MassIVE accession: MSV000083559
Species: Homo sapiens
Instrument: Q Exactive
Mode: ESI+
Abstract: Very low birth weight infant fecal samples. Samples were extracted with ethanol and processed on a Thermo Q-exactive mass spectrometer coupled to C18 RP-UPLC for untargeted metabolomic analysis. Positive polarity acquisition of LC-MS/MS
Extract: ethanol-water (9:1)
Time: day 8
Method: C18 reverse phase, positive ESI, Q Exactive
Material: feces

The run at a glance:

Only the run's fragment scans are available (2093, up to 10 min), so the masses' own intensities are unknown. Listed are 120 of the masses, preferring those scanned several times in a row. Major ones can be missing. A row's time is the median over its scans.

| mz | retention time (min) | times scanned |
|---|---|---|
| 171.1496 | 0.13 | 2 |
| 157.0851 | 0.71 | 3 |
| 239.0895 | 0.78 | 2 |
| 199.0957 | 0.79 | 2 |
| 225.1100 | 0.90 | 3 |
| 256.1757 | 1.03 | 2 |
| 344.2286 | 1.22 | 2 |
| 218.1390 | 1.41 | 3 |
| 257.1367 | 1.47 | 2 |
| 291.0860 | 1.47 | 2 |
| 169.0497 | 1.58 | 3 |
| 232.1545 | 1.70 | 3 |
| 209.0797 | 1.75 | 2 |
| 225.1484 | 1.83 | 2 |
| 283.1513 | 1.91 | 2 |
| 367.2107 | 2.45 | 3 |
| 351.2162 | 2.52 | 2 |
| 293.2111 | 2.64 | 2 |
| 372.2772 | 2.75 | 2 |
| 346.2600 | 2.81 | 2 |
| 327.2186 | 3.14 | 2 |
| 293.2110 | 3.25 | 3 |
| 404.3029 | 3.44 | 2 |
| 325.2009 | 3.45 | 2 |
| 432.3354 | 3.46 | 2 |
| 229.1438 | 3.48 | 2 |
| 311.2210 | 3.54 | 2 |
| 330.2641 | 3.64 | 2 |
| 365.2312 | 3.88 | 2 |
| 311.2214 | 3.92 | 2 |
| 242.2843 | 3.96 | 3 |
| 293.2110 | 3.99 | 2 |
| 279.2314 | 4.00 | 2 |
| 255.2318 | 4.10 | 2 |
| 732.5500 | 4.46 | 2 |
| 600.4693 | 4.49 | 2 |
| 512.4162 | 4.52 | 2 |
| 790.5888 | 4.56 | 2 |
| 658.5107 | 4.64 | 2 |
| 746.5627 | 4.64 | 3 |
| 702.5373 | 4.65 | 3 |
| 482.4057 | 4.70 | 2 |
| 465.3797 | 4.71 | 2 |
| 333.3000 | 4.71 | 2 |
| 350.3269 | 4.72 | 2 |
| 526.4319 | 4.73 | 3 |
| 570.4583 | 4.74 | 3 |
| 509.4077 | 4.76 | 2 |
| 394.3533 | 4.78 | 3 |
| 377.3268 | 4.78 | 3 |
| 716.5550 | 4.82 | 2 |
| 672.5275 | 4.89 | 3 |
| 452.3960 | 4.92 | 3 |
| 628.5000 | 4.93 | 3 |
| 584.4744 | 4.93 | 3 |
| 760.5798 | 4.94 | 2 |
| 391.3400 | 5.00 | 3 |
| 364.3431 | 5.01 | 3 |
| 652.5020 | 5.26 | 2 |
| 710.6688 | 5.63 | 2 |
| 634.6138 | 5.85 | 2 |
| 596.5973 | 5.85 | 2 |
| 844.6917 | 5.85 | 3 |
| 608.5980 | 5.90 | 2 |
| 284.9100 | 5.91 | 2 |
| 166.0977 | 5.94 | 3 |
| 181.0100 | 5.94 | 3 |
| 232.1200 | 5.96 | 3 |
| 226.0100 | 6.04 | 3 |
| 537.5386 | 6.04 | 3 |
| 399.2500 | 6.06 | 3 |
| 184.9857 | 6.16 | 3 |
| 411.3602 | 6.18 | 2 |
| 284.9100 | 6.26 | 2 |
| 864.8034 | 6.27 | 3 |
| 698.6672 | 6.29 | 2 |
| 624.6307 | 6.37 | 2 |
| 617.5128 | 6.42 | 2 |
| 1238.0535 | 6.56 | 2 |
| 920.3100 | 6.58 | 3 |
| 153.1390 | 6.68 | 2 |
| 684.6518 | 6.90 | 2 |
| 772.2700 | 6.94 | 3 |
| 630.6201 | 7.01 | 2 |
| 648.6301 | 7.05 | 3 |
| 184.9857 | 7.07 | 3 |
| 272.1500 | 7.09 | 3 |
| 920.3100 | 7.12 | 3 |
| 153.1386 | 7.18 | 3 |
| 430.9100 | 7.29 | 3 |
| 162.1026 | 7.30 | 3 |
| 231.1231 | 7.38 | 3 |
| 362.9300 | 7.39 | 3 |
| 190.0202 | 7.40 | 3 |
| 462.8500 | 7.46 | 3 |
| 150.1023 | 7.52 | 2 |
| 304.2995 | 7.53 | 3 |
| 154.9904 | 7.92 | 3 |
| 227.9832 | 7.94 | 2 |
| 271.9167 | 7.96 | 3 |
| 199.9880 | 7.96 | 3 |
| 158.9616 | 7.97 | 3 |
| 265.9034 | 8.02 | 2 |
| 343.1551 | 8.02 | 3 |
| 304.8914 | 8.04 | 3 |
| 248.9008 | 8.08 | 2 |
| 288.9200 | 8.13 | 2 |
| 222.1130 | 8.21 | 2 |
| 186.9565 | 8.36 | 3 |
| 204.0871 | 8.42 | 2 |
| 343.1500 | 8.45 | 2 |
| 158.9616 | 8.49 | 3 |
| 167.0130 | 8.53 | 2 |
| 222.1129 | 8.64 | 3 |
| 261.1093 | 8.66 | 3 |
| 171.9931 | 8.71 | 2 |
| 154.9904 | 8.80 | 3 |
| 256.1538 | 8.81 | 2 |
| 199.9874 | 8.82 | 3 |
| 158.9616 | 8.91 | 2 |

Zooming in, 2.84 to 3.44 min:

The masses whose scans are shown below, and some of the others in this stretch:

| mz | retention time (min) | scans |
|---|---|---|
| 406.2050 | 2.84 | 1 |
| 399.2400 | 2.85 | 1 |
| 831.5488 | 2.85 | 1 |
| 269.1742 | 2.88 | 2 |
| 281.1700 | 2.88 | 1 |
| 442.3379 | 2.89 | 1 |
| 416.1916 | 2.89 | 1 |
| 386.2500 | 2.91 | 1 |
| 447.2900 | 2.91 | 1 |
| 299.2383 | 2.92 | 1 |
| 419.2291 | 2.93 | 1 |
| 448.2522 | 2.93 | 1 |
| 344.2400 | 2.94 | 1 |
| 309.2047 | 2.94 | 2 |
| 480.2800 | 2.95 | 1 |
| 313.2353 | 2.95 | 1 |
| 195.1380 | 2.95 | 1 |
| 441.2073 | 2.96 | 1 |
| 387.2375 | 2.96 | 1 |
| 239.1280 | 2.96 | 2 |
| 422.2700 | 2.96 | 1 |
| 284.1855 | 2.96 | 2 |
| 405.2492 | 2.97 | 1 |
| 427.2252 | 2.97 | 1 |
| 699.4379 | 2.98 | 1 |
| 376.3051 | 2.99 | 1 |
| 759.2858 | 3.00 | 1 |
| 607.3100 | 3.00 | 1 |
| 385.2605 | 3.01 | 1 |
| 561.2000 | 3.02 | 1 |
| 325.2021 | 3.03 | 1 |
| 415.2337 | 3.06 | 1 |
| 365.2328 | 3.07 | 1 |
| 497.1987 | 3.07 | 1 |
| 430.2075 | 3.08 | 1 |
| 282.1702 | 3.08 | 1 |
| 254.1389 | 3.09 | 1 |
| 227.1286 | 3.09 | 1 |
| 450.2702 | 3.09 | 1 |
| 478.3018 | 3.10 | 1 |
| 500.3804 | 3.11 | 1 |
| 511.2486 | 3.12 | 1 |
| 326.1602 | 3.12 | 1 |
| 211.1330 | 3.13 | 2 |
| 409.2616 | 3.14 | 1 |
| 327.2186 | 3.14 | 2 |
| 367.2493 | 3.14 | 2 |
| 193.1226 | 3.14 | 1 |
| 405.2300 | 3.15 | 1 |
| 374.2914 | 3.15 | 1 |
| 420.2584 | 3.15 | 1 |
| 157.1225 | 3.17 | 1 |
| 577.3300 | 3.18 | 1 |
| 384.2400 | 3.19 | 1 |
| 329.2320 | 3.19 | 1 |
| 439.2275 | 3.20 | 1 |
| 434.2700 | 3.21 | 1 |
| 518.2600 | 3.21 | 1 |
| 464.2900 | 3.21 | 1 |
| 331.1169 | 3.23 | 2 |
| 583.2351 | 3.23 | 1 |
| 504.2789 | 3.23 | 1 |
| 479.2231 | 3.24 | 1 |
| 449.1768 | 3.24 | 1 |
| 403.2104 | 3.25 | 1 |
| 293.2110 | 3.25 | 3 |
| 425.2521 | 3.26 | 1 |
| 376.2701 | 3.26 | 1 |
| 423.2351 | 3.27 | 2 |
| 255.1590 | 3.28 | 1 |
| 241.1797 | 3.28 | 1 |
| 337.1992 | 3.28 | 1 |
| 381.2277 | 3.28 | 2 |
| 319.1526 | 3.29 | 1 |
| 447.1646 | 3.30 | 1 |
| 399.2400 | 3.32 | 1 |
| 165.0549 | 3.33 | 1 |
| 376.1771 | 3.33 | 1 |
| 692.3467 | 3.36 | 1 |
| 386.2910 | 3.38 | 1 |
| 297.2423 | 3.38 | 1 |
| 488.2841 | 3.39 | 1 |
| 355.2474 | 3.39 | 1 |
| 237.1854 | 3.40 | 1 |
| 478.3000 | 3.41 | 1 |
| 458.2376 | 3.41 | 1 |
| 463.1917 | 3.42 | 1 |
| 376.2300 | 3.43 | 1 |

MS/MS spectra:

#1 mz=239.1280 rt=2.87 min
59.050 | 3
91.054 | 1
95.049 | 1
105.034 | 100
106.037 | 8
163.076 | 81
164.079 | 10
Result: Ion C13H19O4+, likely [M+H]+ of C13H18O4; structure open. Likely class: Benzene and substituted derivatives.
Annotated peaks:
105.034 = C7H5O+
163.076 = C10H11O2+

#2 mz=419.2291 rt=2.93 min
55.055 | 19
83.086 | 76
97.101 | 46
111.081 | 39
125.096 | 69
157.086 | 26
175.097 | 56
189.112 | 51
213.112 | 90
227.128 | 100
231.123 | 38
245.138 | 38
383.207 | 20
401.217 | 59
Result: Ion formula probably C20H35O9+.
Annotated peaks:
55.055 = C4H7+
83.086 = C6H11+
97.101 = C7H13+
111.081 = C7H11O+
125.096 = C8H13O+
157.086 = C8H13O3+
175.097 = C8H15O4+
189.112 = C9H17O4+
213.112 = C11H17O4+
227.128 = C12H19O4+
231.123 = C11H19O5+
245.138 = C12H21O5+
383.207 = C20H31O7+
401.217 = C20H33O8+

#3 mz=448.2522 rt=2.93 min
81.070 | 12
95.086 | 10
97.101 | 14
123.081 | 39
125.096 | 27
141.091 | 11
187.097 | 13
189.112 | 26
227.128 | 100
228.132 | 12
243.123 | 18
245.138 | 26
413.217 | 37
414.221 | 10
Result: Ion formula probably C21H38NO9+.
Annotated peaks:
81.070 = C6H9+
95.086 = C7H11+
97.101 = C7H13+
123.081 = C8H11O+
125.096 = C8H13O+
141.091 = C8H13O2+
187.097 = C9H15O4+
189.112 = C9H17O4+
227.128 = C12H19O4+
243.123 = C12H19O5+
245.138 = C12H21O5+
413.217 = C21H33O8+

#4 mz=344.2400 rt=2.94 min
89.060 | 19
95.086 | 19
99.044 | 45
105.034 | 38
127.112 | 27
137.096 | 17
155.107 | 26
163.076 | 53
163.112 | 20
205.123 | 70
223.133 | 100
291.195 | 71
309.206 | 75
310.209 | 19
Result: Fragments with one fitting formula: 95.086 C7H11+, 89.060 C4H9O2+. Possible markers: 89.060 (polyethylene glycol unit).

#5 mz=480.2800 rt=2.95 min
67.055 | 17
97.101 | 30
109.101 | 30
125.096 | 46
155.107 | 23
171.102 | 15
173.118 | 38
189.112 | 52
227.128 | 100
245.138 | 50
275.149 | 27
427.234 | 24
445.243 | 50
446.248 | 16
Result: Ion formula probably C22H42NO10+.
Annotated peaks:
67.055 = C5H7+
97.101 = C7H13+
109.101 = C8H13+
125.096 = C8H13O+
155.107 = C9H15O2+
171.102 = C9H15O3+
173.118 = C9H17O3+
189.112 = C9H17O4+
227.128 = C12H19O4+
245.138 = C12H21O5+
275.149 = C13H23O6+
427.234 = C22H35O8+
445.243 = C22H37O9+

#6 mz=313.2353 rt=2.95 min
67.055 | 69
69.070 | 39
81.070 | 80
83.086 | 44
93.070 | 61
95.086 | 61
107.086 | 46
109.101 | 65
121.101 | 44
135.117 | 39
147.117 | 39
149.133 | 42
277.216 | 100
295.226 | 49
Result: The ion is C18H33O4+.
Annotated peaks:
67.055 = C5H7+
69.070 = C5H9+
81.070 = C6H9+
83.086 = C6H11+
93.070 = C7H9+
95.086 = C7H11+
107.086 = C8H11+
109.101 = C8H13+
121.101 = C9H13+
135.117 = C10H15+
147.117 = C11H15+
149.133 = C11H17+
277.216 = C18H29O2+
295.226 = C18H31O3+

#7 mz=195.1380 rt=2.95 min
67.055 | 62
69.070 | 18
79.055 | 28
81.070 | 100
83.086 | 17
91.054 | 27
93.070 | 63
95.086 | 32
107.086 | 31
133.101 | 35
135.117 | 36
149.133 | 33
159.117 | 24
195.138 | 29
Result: The ion is C12H19O2+.
Annotated peaks:
67.055 = C5H7+
69.070 = C5H9+
79.055 = C6H7+
81.070 = C6H9+
83.086 = C6H11+
91.054 = C7H7+
93.070 = C7H9+
95.086 = C7H11+
107.086 = C8H11+
133.101 = C10H13+
135.117 = C10H15+
149.133 = C11H17+
159.117 = C12H15+
195.138 = C12H19O2+ precursor

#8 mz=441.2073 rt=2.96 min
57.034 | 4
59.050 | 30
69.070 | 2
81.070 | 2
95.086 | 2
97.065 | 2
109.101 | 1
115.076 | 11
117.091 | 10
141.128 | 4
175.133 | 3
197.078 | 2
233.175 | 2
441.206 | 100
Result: Fragments with one fitting formula: 95.086 C7H11+, 81.070 C6H9+, 59.050 C3H7O+, 57.034 C3H5O+. Candidate ion formulas, none certain: C17H33N2O11+, score 0.27.

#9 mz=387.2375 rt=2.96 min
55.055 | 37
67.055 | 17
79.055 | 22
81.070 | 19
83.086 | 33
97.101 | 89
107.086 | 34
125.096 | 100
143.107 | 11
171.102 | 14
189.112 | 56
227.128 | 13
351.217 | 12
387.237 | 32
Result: The ion is C20H35O7+.
Annotated peaks:
55.055 = C4H7+
67.055 = C5H7+
79.055 = C6H7+
81.070 = C6H9+
83.086 = C6H11+
97.101 = C7H13+
107.086 = C8H11+
125.096 = C8H13O+
143.107 = C8H15O2+
171.102 = C9H15O3+
189.112 = C9H17O4+
227.128 = C12H19O4+
351.217 = C20H31O5+
387.237 = C20H35O7+ precursor

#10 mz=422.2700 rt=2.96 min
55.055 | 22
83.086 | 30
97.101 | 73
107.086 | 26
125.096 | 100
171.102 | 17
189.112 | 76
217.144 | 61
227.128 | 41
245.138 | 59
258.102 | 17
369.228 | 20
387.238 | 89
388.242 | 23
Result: Fragments with one fitting formula: 107.086 C8H11+, 97.101 C7H13+, 83.086 C6H11+, 55.055 C4H7+.

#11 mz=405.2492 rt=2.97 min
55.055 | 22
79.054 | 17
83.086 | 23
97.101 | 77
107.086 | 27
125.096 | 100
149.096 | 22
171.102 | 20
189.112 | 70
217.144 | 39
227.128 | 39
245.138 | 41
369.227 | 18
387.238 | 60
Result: Ion formula probably C20H37O8+.
Annotated peaks:
55.055 = C4H7+
79.054 = C6H7+
83.086 = C6H11+
97.101 = C7H13+
107.086 = C8H11+
125.096 = C8H13O+
149.096 = C10H13O+
171.102 = C9H15O3+
189.112 = C9H17O4+
217.144 = C11H21O4+
227.128 = C12H19O4+
245.138 = C12H21O5+
369.227 = C20H33O6+
387.238 = C20H35O7+

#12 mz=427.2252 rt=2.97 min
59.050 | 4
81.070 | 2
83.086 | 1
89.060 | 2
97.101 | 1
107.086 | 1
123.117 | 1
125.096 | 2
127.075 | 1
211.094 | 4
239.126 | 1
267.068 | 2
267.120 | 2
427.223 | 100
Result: Fragments with one fitting formula: 123.117 C9H15+, 107.086 C8H11+, 97.101 C7H13+, 89.060 C4H9O2+, 83.086 C6H11+, 81.070 C6H9+, 59.050 C3H7O+. Possible markers: 89.060 (polyethylene glycol unit).

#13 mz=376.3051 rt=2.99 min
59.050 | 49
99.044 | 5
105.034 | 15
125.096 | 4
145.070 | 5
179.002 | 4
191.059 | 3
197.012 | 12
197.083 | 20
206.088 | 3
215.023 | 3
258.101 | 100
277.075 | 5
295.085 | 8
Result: Ion formula probably C20H42NO5+. A better scan would help confirm this. Some main peaks are unassigned, so the spectrum may be mixed.

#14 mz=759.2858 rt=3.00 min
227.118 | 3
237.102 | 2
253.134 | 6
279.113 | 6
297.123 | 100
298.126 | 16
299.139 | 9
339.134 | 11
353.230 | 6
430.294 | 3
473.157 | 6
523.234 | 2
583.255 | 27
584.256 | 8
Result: Ion C39H43N4O12+, likely [M+H]+ of C39H42N4O12; structure open. Likely class: Tetrapyrroles and derivatives.
Annotated peaks:
253.134 = C16H17N2O+
279.113 = C17H15N2O2+
297.123 = C17H17N2O3+
299.139 = C17H19N2O3+
339.134 = C19H19N2O4+
473.157 = C23H25N2O9+

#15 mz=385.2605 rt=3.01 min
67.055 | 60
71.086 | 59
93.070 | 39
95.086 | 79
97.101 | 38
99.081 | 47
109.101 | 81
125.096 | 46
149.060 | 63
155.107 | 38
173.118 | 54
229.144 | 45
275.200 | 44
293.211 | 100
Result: Ion formula probably C21H37O6+.
Annotated peaks:
67.055 = C5H7+
71.086 = C5H11+
93.070 = C7H9+
95.086 = C7H11+
97.101 = C7H13+
99.081 = C6H11O+
109.101 = C8H13+
125.096 = C8H13O+
149.060 = C9H9O2+
155.107 = C9H15O2+
173.118 = C9H17O3+
229.144 = C12H21O4+
275.200 = C18H27O2+
293.211 = C18H29O3+

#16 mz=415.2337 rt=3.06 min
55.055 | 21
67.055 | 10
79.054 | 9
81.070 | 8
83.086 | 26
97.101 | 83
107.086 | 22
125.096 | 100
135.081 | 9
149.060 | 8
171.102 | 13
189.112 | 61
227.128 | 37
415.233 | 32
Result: The ion is C21H35O8+.
Annotated peaks:
55.055 = C4H7+
67.055 = C5H7+
79.054 = C6H7+
81.070 = C6H9+
83.086 = C6H11+
97.101 = C7H13+
107.086 = C8H11+
125.096 = C8H13O+
135.081 = C9H11O+
149.060 = C9H9O2+
171.102 = C9H15O3+
189.112 = C9H17O4+
227.128 = C12H19O4+
415.233 = C21H35O8+ precursor

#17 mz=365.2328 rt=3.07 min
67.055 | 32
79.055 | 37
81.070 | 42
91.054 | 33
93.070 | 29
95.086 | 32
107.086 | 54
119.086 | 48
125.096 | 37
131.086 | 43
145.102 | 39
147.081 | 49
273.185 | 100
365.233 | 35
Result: The ion is C21H33O5+.
Annotated peaks:
67.055 = C5H7+
79.055 = C6H7+
81.070 = C6H9+
91.054 = C7H7+
93.070 = C7H9+
95.086 = C7H11+
107.086 = C8H11+
119.086 = C9H11+
125.096 = C8H13O+
131.086 = C10H11+
145.102 = C11H13+
147.081 = C10H11O+
273.185 = C18H25O2+
365.233 = C21H33O5+ precursor

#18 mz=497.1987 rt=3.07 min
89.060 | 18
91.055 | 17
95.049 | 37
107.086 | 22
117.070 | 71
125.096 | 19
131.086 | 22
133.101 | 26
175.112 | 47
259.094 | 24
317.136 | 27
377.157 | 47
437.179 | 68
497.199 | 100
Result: Ion C22H34NaO11+, likely [M+Na]+ of C22H34O11; structure open.
Annotated peaks:
89.060 = C4H9O2+
91.055 = C7H7+
95.049 = C6H7O+
107.086 = C8H11+
117.070 = C9H9+
125.096 = C8H13O+
131.086 = C10H11+
133.101 = C10H13+
175.112 = C12H15O+
259.094 = C13H16NaO4+
317.136 = C16H22NaO5+
377.157 = C18H26NaO7+
437.179 = C20H30NaO9+
497.199 = C22H34NaO11+ precursor

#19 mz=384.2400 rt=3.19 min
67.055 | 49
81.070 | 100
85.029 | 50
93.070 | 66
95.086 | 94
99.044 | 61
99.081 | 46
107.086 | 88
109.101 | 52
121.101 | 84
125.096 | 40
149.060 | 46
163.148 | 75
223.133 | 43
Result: [M+H]+ of CAR 13:3;O2, C20H33NO6 (rule-based lipid annotation).
Annotated peaks:
67.055 = C5H7+
81.070 = C6H9+
85.029 = C4H5O2+
93.070 = C7H9+
95.086 = C7H11+
99.044 = C5H7O2+
99.081 = C6H11O+
107.086 = C8H11+
109.101 = C8H13+
121.101 = C9H13+
125.096 = C8H13O+
149.060 = C9H9O2+
163.148 = C12H19+
223.133 = C13H19O3+

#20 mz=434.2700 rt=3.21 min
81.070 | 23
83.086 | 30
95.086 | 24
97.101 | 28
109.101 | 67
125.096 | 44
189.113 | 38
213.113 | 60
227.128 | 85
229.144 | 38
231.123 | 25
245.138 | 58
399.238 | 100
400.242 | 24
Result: Fragments with one fitting formula: 109.101 C8H13+, 97.101 C7H13+, 95.086 C7H11+, 83.086 C6H11+, 81.070 C6H9+.

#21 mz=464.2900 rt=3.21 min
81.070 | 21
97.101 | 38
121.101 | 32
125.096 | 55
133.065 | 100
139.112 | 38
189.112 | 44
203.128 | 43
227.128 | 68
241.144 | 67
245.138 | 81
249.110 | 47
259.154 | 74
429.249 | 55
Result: Fragments with one fitting formula: 121.101 C9H13+, 97.101 C7H13+, 81.070 C6H9+.

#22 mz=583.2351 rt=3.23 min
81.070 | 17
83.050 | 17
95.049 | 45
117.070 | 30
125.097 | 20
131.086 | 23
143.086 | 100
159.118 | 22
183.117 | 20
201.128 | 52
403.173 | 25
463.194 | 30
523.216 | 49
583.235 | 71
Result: Ion formula probably C26H40NaO13+.
Annotated peaks:
81.070 = C6H9+
83.050 = C5H7O+
95.049 = C6H7O+
117.070 = C9H9+
125.097 = C8H13O+
131.086 = C10H11+
143.086 = C11H11+
159.118 = C12H15+
183.117 = C14H15+
201.128 = C14H17O+
403.173 = C20H28NaO7+
523.216 = C24H36NaO11+
583.235 = C26H40NaO13+ precursor

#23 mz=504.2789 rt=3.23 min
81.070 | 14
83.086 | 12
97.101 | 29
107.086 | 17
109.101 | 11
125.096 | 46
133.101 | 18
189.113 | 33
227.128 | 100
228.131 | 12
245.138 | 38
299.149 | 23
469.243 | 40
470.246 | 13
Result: Ion C24H42NO10+, likely [M+NH4]+ of C24H38O10; structure open. A better scan would help confirm this.
Annotated peaks:
81.070 = C6H9+
83.086 = C6H11+
97.101 = C7H13+
107.086 = C8H11+
109.101 = C8H13+
125.096 = C8H13O+
133.101 = C10H13+
189.113 = C9H17O4+
227.128 = C12H19O4+
245.138 = C12H21O5+
299.149 = C15H23O6+
469.243 = C24H37O9+

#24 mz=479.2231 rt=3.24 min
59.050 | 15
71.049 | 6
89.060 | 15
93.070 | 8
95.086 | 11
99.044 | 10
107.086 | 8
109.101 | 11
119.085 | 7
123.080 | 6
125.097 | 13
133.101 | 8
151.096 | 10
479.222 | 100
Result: Ion formula probably C23H36NaO9+. Another ion of the same compound would help confirm this.
Annotated peaks:
59.050 = C3H7O+
71.049 = C4H7O+
89.060 = C4H9O2+
93.070 = C7H9+
95.086 = C7H11+
99.044 = C5H7O2+
107.086 = C8H11+
109.101 = C8H13+
119.085 = C9H11+
123.080 = C8H11O+
125.097 = C8H13O+
133.101 = C10H13+
151.096 = C6H15O4+
479.222 = C23H36NaO9+ precursor

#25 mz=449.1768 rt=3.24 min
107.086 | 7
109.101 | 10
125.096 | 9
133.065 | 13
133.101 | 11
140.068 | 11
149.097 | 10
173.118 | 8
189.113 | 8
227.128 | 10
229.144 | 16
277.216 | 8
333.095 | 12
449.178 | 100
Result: Ion C21H30NaO9+, likely [M+Na]+ of C21H30O9; structure open. Another ion of the same compound would help confirm this.
Annotated peaks:
107.086 = C8H11+
109.101 = C8H13+
125.096 = C8H13O+
133.065 = C9H9O+
133.101 = C10H13+
149.097 = C10H13O+
173.118 = C9H17O3+
189.113 = C9H17O4+
227.128 = C12H19O4+
229.144 = C12H21O4+
277.216 = C18H29O2+
333.095 = C15H18NaO7+
449.178 = C21H30NaO9+ precursor

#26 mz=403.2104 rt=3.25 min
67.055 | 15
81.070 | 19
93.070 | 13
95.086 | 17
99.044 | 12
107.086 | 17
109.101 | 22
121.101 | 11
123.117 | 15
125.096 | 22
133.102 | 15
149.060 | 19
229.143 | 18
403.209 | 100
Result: A weak lead: MG 18:5;O2, C21H32O6, [M+Na]+. Another ion of the same compound would help confirm this.
Annotated peaks:
67.055 = C5H7+
81.070 = C6H9+
93.070 = C7H9+
95.086 = C7H11+
99.044 = C5H7O2+
107.086 = C8H11+
109.101 = C8H13+
121.101 = C9H13+
123.117 = C9H15+
125.096 = C8H13O+
133.102 = C10H13+
149.060 = C9H9O2+
229.143 = C12H21O4+
403.209 = C21H32NaO6+ precursor

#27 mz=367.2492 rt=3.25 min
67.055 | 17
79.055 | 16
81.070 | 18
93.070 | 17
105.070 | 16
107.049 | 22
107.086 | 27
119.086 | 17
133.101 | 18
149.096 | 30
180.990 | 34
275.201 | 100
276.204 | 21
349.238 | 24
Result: A weak lead: MG 18:4;O, C21H34O5, [M+H]+.
Annotated peaks:
67.055 = C5H7+
79.055 = C6H7+
81.070 = C6H9+
93.070 = C7H9+
105.070 = C8H9+
107.049 = C7H7O+
107.086 = C8H11+
119.086 = C9H11+
133.101 = C10H13+
149.096 = C10H13O+
275.201 = C18H27O2+
349.238 = C21H33O4+

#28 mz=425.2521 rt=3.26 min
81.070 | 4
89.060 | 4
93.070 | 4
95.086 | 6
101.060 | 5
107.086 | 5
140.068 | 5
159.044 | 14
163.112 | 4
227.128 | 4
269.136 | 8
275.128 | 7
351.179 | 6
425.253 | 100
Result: Ion formula probably C23H37O7+. A better scan would help confirm this.
Annotated peaks:
81.070 = C6H9+
89.060 = C4H9O2+
93.070 = C7H9+
95.086 = C7H11+
101.060 = C5H9O2+
107.086 = C8H11+
159.044 = C10H7O2+
163.112 = C11H15O+
227.128 = C12H19O4+
351.179 = C19H27O6+
425.253 = C23H37O7+ precursor

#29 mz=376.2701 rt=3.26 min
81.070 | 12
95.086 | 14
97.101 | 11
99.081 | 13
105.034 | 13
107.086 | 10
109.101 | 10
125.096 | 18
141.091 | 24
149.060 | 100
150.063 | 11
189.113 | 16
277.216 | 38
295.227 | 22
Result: Ion C19H38NO6+, likely [M+NH4]+ of C19H34O6; structure open.
Annotated peaks:
81.070 = C6H9+
95.086 = C7H11+
97.101 = C7H13+
99.081 = C6H11O+
105.034 = C7H5O+
107.086 = C8H11+
109.101 = C8H13+
125.096 = C8H13O+
141.091 = C8H13O2+
149.060 = C9H9O2+
189.113 = C9H17O4+
277.216 = C18H29O2+
295.227 = C18H31O3+

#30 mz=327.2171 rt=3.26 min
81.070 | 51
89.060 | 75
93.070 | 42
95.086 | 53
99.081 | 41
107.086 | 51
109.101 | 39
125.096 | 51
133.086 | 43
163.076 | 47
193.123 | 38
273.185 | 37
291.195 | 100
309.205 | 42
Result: Ion C18H31O5+, likely [M+H]+ of C18H30O5; structure open. A better scan would help confirm this.
Annotated peaks:
81.070 = C6H9+
93.070 = C7H9+
95.086 = C7H11+
99.081 = C6H11O+
107.086 = C8H11+
109.101 = C8H13+
125.096 = C8H13O+
163.076 = C10H11O2+
193.123 = C12H17O2+
273.185 = C18H25O2+
291.195 = C18H27O3+
309.205 = C18H29O4+

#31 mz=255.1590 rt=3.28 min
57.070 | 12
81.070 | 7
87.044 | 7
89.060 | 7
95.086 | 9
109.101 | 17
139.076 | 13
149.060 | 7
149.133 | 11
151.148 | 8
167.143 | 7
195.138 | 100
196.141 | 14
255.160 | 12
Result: Ion C14H23O4+, likely [M+H]+ of C14H22O4; structure open.
Annotated peaks:
57.070 = C4H9+
81.070 = C6H9+
87.044 = C4H7O2+
95.086 = C7H11+
109.101 = C8H13+
139.076 = C8H11O2+
149.133 = C11H17+
151.148 = C11H19+
167.143 = C11H19O+
195.138 = C12H19O2+
255.160 = C14H23O4+ precursor

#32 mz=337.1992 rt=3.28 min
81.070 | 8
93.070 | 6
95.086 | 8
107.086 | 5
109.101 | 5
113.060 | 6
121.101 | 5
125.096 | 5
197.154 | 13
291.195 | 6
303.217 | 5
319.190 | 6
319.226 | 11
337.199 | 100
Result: The ion is C19H29O5+. A better scan would help confirm this.
Annotated peaks:
81.070 = C6H9+
93.070 = C7H9+
95.086 = C7H11+
107.086 = C8H11+
109.101 = C8H13+
113.060 = C6H9O2+
121.101 = C9H13+
125.096 = C8H13O+
197.154 = C12H21O2+
291.195 = C18H27O3+
319.190 = C19H27O4+
337.199 = C19H29O5+ precursor

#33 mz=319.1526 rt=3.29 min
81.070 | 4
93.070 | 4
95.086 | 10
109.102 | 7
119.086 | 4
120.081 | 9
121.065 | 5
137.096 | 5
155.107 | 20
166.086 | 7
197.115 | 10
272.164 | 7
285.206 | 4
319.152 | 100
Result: Fragments with one fitting formula: 120.081 C8H10N+, 119.086 C9H11+, 109.102 C8H13+, 95.086 C7H11+, 93.070 C7H9+, 81.070 C6H9+. Possible markers: 120.081 (phenylalanine immonium).

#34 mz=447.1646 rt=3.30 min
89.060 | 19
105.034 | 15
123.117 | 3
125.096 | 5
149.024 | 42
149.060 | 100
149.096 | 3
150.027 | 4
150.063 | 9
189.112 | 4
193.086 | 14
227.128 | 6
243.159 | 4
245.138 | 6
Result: Ion formula probably C23H27O9+.
Annotated peaks:
89.060 = C4H9O2+
105.034 = C7H5O+
125.096 = C8H13O+
149.024 = C8H5O3+
149.060 = C9H9O2+
189.112 = C9H17O4+
193.086 = C11H13O3+
227.128 = C12H19O4+
245.138 = C12H21O5+

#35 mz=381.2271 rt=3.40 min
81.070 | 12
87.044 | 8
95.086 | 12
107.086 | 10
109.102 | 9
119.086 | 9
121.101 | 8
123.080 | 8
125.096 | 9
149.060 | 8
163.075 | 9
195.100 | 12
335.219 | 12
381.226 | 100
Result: Appears at about the same time as scan 26, and together they fit one molecule, C21H32O6, as [M+Na]+ there and [M+H]+ here. That would make the ion C21H33O6+.
Annotated peaks:
81.070 = C6H9+
87.044 = C4H7O2+
95.086 = C7H11+
107.086 = C8H11+
109.102 = C8H13+
119.086 = C9H11+
121.101 = C9H13+
123.080 = C8H11O+
125.096 = C8H13O+
149.060 = C9H9O2+
163.075 = C10H11O2+
381.226 = C21H33O6+ precursor

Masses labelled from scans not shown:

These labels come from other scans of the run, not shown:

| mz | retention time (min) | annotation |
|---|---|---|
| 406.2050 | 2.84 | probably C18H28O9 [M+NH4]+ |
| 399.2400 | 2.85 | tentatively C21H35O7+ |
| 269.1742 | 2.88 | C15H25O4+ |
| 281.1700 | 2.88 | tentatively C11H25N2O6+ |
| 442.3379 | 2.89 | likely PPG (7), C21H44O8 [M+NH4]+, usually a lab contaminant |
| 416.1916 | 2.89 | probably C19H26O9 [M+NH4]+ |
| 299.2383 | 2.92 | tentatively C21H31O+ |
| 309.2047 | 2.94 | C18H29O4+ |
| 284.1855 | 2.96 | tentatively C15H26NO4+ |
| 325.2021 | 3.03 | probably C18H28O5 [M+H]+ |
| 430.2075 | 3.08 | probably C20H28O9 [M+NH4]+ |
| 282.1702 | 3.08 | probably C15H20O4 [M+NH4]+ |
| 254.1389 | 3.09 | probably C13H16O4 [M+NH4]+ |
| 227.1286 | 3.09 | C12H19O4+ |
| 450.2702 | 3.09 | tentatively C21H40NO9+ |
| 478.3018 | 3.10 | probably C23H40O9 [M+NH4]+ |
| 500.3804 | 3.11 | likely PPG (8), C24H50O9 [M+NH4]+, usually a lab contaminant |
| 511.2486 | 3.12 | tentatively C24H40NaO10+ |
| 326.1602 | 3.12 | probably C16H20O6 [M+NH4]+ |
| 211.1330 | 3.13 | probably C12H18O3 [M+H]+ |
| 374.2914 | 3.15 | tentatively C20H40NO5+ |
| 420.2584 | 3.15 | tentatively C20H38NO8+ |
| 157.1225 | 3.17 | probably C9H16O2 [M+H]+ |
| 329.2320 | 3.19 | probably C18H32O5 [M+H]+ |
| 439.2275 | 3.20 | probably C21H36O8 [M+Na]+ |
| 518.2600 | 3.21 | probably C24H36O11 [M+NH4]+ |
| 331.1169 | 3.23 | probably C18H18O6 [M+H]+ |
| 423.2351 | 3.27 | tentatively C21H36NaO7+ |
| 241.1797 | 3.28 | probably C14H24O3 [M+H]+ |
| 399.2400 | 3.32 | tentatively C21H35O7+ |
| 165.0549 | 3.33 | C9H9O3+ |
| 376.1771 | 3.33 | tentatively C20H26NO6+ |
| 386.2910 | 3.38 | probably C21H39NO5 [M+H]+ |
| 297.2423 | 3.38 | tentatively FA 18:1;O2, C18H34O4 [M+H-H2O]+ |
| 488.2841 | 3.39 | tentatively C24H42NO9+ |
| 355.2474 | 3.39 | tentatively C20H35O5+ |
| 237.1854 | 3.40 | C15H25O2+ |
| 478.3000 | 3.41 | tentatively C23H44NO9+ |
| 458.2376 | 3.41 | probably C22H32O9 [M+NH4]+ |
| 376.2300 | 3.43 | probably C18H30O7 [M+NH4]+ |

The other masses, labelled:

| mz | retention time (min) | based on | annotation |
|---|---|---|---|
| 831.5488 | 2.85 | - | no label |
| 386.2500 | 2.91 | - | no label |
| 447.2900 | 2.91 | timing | probably [M+Na]+ of the molecule that gives 442.3379 (likely PPG (7)), usually a lab contaminant |
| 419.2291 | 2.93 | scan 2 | tentatively C20H35O9+ |
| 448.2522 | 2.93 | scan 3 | tentatively C21H38NO9+ |
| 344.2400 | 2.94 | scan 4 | no label |
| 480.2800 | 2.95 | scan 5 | tentatively C22H42NO10+ |
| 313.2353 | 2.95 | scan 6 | C18H33O4+ |
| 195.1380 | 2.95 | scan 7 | C12H19O2+ |
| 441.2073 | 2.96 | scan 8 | no label |
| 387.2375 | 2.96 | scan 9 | C20H35O7+ |
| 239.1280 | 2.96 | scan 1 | probably C13H18O4 [M+H]+ |
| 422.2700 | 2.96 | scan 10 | no label |
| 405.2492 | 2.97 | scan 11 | tentatively C20H37O8+ |
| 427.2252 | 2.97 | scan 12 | no label |
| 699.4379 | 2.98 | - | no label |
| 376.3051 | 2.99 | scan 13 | tentatively C20H42NO5+ (the spectrum may be mixed) |
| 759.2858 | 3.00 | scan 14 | probably C39H42N4O12 [M+H]+ |
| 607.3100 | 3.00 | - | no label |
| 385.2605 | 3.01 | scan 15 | tentatively C21H37O6+ |
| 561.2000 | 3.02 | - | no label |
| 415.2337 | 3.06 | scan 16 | C21H35O8+ |
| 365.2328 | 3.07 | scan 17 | C21H33O5+ |
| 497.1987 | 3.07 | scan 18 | probably C22H34O11 [M+Na]+ |
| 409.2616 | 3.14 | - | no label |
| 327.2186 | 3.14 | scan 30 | probably C18H30O5 [M+H]+ |
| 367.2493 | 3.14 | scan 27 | tentatively MG 18:4;O, C21H34O5 [M+H]+ |
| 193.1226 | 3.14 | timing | probably [M+H-H2O]+ of the molecule that gives 211.1330 (C12H18O3) |
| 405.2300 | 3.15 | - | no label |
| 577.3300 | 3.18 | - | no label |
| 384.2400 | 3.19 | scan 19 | CAR 13:3;O2, C20H33NO6 [M+H]+ |
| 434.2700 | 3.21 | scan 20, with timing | probably [M+NH4]+ of the molecule that gives 439.2275 (C21H36O8) |
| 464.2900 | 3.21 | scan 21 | no label |
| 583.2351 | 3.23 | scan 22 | tentatively C26H40NaO13+ |
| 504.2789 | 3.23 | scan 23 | probably C24H38O10 [M+NH4]+ |
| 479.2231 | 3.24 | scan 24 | tentatively C23H36NaO9+ |
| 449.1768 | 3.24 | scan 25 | probably C21H30O9 [M+Na]+ |
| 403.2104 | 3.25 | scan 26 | tentatively MG 18:5;O2, C21H32O6 [M+Na]+ |
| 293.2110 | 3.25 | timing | probably [M+H-2H2O]+ of the molecule that gives 329.2320 (C18H32O5) |
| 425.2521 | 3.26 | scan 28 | tentatively C23H37O7+ |
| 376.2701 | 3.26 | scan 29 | probably C19H34O6 [M+NH4]+ |
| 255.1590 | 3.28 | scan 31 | probably C14H22O4 [M+H]+ |
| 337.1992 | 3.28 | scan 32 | probably C19H29O5+ |
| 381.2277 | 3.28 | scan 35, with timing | probably [M+H]+ of the molecule that gives 403.2104 (tentatively MG 18:5;O2) |
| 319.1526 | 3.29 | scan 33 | no label |
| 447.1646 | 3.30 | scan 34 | tentatively C23H27O9+ |
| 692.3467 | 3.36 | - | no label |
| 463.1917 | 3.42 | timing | probably [M+Na]+ of the molecule that gives 458.2376 (C22H32O9) |

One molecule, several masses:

- At 2.89 min, 2 masses probably come from one molecule, likely PPG (7) (C21H44O8), usually a lab contaminant: 442.3379 [M+NH4]+ and 447.2900 [M+Na]+.
- At 3.13 min, 2 masses probably come from one molecule, C12H18O3: 211.1330 [M+H]+ and 193.1226 [M+H-H2O]+.
- At 3.19 min, 2 masses probably come from one molecule, C18H32O5: 329.2320 [M+H]+ and 293.2110 [M+H-2H2O]+.
- At 3.20 min, 2 masses probably come from one molecule, C21H36O8: 439.2275 [M+Na]+ and 434.2700 [M+NH4]+.
- At 3.25 min, 2 masses probably come from one molecule, tentatively MG 18:5;O2 (C21H32O6): 403.2104 [M+Na]+ and 381.2277 [M+H]+.
- At 3.41 min, 2 masses probably come from one molecule, C22H32O9: 458.2376 [M+NH4]+ and 463.1917 [M+Na]+.